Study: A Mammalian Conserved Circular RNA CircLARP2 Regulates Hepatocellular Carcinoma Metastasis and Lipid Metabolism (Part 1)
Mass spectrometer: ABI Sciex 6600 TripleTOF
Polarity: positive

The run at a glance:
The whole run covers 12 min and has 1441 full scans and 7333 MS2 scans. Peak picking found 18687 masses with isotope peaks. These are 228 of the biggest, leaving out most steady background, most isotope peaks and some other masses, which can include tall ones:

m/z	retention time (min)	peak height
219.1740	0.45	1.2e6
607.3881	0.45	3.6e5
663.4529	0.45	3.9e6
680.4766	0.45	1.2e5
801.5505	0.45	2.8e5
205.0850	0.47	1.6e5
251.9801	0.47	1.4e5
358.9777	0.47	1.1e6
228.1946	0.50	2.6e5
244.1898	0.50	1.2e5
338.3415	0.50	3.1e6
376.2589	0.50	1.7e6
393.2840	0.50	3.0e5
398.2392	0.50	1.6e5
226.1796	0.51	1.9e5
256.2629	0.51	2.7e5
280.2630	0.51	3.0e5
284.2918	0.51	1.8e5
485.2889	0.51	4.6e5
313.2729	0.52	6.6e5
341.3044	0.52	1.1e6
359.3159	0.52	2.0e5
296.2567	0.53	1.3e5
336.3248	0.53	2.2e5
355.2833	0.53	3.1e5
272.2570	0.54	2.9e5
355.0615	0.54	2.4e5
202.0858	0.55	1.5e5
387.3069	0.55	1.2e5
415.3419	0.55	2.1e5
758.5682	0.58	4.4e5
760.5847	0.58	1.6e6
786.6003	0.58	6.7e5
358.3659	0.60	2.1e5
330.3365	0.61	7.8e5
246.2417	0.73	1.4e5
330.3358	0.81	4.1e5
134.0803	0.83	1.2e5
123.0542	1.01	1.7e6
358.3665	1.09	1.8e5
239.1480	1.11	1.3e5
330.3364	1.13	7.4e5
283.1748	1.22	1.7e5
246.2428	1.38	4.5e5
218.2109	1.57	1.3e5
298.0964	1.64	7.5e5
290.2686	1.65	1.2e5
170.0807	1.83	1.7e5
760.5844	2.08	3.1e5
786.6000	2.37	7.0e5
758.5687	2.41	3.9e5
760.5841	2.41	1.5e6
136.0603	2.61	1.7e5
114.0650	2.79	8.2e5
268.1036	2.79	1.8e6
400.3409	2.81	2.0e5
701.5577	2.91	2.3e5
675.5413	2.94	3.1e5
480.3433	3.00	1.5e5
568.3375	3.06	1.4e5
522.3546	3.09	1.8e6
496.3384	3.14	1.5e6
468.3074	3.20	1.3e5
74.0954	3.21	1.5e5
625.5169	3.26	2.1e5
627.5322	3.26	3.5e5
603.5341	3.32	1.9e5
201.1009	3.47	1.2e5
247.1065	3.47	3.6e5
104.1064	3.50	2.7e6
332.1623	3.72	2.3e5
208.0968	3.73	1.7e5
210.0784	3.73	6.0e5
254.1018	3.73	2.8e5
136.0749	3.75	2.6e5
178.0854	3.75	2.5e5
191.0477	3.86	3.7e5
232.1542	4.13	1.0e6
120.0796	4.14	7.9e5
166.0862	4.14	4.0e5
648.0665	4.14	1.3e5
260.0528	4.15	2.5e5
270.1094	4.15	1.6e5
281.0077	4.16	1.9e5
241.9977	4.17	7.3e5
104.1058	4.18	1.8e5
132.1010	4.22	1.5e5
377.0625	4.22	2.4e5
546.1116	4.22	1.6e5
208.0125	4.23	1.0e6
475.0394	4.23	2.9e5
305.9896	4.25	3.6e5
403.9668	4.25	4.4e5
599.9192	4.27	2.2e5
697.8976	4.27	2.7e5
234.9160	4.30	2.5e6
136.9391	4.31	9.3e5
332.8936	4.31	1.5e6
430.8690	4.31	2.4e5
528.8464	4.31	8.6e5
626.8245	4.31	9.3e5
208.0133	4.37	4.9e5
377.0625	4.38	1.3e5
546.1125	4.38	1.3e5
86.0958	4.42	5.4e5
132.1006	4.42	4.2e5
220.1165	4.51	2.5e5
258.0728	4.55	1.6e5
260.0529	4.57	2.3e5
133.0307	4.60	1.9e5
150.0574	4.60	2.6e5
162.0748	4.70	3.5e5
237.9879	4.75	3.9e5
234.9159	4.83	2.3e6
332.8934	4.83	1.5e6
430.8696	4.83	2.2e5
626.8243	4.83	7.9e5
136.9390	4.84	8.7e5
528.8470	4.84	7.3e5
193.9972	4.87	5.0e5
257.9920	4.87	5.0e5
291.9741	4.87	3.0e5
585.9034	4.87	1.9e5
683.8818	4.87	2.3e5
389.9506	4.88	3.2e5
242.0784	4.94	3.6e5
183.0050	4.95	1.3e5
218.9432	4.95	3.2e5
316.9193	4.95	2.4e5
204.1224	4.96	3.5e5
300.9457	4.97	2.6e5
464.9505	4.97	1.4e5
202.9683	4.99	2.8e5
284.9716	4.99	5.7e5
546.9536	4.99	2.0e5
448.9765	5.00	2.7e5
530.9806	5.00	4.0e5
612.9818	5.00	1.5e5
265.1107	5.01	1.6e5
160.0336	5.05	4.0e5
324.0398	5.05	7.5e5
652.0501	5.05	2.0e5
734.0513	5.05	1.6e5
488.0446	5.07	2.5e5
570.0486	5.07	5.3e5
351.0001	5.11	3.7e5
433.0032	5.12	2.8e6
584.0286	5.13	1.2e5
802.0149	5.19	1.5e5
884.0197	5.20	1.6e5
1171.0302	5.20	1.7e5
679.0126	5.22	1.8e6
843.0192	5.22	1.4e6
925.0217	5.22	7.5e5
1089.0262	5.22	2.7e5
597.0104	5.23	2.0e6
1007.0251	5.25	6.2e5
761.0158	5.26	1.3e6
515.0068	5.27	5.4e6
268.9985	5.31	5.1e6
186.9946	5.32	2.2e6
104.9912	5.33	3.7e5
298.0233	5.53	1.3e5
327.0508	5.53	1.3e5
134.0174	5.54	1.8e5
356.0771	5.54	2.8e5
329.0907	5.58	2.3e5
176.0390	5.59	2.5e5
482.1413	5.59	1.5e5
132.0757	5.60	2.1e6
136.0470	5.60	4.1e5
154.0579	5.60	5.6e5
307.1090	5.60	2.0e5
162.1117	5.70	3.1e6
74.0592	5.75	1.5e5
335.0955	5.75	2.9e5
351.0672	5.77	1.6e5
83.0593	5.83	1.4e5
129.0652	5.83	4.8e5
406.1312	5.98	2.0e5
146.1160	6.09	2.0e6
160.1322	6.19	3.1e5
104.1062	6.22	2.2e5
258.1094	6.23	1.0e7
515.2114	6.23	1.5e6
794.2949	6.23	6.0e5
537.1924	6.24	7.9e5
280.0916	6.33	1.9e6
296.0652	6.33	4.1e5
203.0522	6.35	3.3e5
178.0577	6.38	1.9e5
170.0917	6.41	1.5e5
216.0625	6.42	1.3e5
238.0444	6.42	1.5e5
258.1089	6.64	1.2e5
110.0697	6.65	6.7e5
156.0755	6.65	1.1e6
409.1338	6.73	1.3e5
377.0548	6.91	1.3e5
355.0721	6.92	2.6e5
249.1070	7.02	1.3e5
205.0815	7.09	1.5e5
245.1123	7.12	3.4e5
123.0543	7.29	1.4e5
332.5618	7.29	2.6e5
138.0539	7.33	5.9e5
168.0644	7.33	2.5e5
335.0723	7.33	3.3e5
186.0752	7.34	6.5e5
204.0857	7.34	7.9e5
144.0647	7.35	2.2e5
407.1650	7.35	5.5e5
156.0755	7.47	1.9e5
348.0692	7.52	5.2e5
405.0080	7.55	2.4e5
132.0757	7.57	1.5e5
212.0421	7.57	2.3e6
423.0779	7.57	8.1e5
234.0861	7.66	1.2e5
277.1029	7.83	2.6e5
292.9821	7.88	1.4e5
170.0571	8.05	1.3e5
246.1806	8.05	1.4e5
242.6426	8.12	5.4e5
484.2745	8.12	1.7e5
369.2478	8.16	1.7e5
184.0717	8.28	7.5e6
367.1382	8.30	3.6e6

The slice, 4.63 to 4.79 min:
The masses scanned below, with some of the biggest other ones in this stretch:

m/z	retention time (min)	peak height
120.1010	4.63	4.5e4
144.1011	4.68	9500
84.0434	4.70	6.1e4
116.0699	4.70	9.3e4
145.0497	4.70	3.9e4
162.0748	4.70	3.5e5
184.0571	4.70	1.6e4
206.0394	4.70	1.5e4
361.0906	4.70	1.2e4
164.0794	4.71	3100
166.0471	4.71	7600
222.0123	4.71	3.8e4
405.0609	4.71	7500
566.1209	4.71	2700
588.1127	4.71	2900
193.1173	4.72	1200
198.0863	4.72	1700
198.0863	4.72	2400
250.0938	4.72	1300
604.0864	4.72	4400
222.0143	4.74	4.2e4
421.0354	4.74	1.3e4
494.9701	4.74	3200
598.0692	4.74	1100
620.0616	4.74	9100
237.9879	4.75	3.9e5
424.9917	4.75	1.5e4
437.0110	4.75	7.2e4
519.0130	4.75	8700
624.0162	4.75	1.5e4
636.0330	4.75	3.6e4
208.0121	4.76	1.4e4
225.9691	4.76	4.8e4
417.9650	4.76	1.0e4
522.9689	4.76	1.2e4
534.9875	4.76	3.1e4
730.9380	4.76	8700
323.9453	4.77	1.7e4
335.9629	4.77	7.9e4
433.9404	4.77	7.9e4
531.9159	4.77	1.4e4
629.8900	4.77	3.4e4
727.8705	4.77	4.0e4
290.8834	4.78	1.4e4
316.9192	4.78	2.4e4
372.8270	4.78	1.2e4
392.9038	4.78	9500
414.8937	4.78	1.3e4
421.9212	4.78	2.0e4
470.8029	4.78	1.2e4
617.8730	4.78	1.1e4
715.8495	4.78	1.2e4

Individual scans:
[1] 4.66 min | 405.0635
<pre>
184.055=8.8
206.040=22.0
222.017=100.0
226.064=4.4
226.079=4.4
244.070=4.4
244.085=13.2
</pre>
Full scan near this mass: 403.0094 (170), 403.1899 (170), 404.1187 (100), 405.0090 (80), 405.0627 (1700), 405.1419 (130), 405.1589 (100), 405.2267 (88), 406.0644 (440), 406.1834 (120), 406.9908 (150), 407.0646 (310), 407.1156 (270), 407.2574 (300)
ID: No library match. Formula: undetermined.

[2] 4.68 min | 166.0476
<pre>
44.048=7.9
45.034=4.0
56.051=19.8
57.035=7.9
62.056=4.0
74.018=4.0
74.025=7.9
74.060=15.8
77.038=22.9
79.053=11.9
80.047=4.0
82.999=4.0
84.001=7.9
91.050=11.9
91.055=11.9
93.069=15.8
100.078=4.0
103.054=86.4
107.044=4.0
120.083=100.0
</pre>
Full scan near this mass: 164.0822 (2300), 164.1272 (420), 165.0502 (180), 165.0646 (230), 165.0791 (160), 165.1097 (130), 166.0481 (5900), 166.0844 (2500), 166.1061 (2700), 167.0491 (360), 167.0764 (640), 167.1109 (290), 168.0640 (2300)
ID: Ion formula probably C6H9NNaO3+. Another ion of the same compound would help confirm this. Much of the strong signal is not assigned to this ion.

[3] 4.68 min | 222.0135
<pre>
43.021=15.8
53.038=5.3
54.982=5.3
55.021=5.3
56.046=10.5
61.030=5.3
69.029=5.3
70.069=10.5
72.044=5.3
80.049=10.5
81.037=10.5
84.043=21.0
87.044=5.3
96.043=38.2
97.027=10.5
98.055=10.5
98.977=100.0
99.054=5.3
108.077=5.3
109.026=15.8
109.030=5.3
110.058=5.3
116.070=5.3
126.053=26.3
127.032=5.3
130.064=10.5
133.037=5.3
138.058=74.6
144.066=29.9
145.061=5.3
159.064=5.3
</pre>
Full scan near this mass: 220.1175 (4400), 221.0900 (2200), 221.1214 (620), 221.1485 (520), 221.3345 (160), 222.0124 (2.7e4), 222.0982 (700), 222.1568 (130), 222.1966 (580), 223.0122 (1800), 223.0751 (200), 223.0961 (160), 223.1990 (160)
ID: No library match. Formula: undetermined.

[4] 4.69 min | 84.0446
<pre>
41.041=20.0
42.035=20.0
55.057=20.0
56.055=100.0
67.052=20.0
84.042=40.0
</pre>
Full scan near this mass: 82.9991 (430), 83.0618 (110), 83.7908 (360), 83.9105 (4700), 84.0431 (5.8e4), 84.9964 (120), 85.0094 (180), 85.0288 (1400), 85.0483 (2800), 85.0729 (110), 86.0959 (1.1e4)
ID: The ion is C4H6NO+. A better scan would help confirm this. Much of the strong signal is not assigned to this ion.

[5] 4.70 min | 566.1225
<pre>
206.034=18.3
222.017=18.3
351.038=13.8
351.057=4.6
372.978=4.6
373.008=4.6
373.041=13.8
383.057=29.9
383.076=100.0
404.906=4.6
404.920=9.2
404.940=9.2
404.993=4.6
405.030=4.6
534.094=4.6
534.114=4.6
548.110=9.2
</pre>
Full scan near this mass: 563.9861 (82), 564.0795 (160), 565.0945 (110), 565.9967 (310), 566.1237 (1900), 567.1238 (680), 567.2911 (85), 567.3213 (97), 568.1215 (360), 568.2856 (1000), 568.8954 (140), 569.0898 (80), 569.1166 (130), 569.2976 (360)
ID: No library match. Tentative formulas, best first: C21H23F3N3O12+, score 0.21.

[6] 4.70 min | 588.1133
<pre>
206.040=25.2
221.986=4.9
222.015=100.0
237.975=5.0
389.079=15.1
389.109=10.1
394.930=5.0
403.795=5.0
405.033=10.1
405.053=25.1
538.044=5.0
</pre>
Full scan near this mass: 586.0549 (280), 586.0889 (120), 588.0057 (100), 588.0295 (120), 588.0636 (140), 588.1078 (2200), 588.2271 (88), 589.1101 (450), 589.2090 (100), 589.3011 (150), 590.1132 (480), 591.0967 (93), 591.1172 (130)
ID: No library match. Tentative formulas, best first: C30H22NO12+, score 0.25; C25H27NNaO12S+, score 0.23.

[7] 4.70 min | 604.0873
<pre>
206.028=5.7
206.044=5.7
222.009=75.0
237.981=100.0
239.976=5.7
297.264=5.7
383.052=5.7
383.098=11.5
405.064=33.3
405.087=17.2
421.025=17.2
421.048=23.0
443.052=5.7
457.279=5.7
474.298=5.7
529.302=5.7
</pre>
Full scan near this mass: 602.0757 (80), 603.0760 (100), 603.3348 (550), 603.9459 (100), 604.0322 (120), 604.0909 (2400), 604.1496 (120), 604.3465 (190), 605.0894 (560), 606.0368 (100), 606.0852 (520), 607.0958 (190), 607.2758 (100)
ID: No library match. Tentative formulas, best first: C28H23NNaO11S+, score 0.12.

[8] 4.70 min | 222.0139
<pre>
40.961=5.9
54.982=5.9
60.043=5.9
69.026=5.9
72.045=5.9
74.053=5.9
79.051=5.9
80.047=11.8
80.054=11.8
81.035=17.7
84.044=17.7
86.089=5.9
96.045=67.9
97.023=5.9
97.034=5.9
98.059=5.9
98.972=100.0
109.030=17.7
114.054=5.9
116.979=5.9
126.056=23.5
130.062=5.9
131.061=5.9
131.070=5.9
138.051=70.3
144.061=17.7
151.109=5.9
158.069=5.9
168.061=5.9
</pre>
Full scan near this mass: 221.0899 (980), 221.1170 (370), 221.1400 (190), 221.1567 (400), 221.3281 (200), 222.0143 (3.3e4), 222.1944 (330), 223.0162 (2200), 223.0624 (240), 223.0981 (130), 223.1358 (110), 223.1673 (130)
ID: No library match. Formula: undetermined.

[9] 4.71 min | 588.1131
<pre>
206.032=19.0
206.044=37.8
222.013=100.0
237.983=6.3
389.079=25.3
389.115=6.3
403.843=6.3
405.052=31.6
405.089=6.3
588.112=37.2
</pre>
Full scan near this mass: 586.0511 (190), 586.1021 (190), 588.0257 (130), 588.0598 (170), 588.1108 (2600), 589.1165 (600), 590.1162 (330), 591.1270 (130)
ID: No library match. Tentative formulas, best first: C25H27NNaO12S+, score 0.09.

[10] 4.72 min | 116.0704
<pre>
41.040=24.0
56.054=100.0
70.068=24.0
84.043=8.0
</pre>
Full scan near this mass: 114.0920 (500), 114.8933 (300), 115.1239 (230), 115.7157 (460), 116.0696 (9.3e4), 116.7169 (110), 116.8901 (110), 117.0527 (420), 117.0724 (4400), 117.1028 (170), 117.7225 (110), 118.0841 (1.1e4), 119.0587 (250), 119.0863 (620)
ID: The ion is C5H10NO2+. Much of the strong signal is not assigned to this ion.

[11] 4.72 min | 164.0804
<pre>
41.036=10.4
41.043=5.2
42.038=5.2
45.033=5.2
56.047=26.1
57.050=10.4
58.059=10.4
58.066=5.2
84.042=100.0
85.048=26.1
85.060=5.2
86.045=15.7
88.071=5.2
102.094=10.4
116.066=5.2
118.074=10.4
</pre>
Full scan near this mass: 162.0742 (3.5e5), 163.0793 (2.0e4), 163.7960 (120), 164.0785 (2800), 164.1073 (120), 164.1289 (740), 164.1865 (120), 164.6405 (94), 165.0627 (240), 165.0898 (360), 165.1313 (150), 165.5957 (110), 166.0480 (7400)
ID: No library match. Formula: undetermined. By mass alone: 58.066 C3H8N+, 45.033 C2H5O+. The spectrum may be mixed.

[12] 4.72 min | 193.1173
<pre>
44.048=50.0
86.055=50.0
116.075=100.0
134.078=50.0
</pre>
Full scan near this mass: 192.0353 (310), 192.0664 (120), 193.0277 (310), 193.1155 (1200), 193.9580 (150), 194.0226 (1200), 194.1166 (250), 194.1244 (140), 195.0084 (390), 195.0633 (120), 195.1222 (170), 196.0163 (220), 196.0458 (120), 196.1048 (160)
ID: Ion formula probably C7H17N2O4+. This spectrum alone may not be enough to confirm it. Much of the strong signal is not assigned to this ion.

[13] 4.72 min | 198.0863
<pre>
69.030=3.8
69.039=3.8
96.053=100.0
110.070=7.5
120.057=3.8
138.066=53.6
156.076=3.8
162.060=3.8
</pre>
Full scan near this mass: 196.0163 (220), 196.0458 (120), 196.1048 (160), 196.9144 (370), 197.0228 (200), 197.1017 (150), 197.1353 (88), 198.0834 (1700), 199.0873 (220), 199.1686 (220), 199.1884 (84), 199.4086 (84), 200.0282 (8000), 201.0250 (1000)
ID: Ion formula probably C8H12N3O3+. This spectrum alone may not be enough to confirm it.

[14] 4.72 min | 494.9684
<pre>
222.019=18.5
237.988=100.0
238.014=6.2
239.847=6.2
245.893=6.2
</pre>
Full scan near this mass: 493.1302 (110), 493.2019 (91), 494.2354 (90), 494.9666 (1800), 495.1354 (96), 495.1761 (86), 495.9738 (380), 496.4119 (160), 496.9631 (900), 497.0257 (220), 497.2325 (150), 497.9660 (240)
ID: Likely inorganic or metal-containing ion.

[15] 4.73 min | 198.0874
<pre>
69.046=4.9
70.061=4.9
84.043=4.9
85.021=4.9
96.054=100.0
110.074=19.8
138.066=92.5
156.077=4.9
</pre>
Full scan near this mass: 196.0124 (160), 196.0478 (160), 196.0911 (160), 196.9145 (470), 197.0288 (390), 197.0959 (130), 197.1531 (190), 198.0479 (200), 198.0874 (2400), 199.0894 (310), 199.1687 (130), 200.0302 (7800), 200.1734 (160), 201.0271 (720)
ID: Ion formula probably C8H12N3O3+. This spectrum alone may not be enough to confirm it.

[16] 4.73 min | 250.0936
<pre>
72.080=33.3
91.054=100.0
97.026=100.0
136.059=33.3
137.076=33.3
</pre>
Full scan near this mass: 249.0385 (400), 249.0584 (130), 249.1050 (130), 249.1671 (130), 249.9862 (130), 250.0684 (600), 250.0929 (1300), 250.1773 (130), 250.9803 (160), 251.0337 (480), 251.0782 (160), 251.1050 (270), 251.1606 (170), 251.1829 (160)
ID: Ion formula probably C10H12N5O3+. Possibly formed in the source.
Peak formulas, by exact mass: m/z 91.054 C7H7+

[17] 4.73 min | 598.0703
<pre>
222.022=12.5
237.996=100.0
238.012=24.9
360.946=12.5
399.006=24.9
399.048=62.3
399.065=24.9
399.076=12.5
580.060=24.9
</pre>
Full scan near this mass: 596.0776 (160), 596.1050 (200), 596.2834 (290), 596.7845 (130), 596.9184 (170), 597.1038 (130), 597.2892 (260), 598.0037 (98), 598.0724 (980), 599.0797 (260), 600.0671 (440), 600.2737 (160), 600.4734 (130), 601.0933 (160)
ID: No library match. Tentative formulas, best first: C20H24NO18S+, score 0.18. Neutral losses: H2O to 580.060.

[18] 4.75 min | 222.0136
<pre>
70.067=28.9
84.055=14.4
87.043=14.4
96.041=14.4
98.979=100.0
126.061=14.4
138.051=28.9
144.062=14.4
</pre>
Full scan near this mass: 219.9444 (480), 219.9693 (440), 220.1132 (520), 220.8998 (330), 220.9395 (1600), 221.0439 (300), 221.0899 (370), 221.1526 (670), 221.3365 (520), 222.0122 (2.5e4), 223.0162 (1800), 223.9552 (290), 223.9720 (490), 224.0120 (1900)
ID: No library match. Formula: undetermined. By mass alone: 87.043 C4H7O2+.

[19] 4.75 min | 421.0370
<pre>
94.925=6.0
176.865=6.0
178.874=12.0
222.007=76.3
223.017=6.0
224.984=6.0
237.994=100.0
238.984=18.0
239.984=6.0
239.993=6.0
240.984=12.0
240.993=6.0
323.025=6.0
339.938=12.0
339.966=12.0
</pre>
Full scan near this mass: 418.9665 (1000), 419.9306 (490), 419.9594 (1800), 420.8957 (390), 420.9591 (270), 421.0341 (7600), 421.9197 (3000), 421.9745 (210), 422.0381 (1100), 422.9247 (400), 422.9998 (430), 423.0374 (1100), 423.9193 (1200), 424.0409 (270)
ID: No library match. Tentative formulas, best first: C14H17N2O9S2+, score 0.24.

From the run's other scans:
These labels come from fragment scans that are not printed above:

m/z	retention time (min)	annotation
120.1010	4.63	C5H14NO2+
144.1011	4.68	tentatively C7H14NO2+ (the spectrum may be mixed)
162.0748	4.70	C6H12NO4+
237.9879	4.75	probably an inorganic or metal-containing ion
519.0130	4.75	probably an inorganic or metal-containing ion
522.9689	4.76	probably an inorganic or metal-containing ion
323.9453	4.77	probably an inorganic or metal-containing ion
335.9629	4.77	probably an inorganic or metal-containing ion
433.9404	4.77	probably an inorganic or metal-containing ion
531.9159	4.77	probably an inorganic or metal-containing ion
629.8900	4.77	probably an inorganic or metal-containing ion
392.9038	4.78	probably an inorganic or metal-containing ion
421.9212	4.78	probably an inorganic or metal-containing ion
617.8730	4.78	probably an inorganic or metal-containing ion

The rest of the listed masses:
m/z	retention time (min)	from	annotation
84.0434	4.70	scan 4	probably C4H6NO+ (the spectrum may be mixed)
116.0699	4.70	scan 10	probably C5H10NO2+ (the spectrum may be mixed)
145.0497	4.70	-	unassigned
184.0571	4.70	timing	probably [M+Na]+ of the molecule that gives 162.0748 (C6H11NO4)
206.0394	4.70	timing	probably [M+2Na-H]+ of the molecule that gives 162.0748 (C6H11NO4)
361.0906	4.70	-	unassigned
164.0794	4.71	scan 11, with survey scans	probably an isotope peak of 162.0748
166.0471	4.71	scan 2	tentatively C6H9NNaO3+ (the spectrum may be mixed)
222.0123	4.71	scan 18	unassigned
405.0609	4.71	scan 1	unassigned
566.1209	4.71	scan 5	unassigned
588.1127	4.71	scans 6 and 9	unassigned
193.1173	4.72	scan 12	tentatively C7H17N2O4+ (the spectrum may be mixed)
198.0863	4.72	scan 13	tentatively C8H12N3O3+
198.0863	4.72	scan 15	tentatively C8H12N3O3+
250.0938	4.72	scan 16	tentatively C10H12N5O3+
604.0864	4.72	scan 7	unassigned
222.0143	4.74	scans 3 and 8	unassigned
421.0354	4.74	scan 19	unassigned
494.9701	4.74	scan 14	probably an inorganic or metal-containing ion
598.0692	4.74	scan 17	unassigned
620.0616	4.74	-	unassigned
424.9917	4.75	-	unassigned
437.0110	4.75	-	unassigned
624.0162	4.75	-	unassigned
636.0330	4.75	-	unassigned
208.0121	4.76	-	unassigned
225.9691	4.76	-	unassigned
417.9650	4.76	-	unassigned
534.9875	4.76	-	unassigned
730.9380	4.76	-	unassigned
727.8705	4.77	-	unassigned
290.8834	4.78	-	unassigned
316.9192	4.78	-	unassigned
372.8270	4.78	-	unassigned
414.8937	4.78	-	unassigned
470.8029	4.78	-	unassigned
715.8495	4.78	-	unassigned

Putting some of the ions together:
- At 4.70 min, 3 masses probably come from one molecule, C6H11NO4: 162.0748 [M+H]+, 184.0571 [M+Na]+ and 206.0394 [M+2Na-H]+.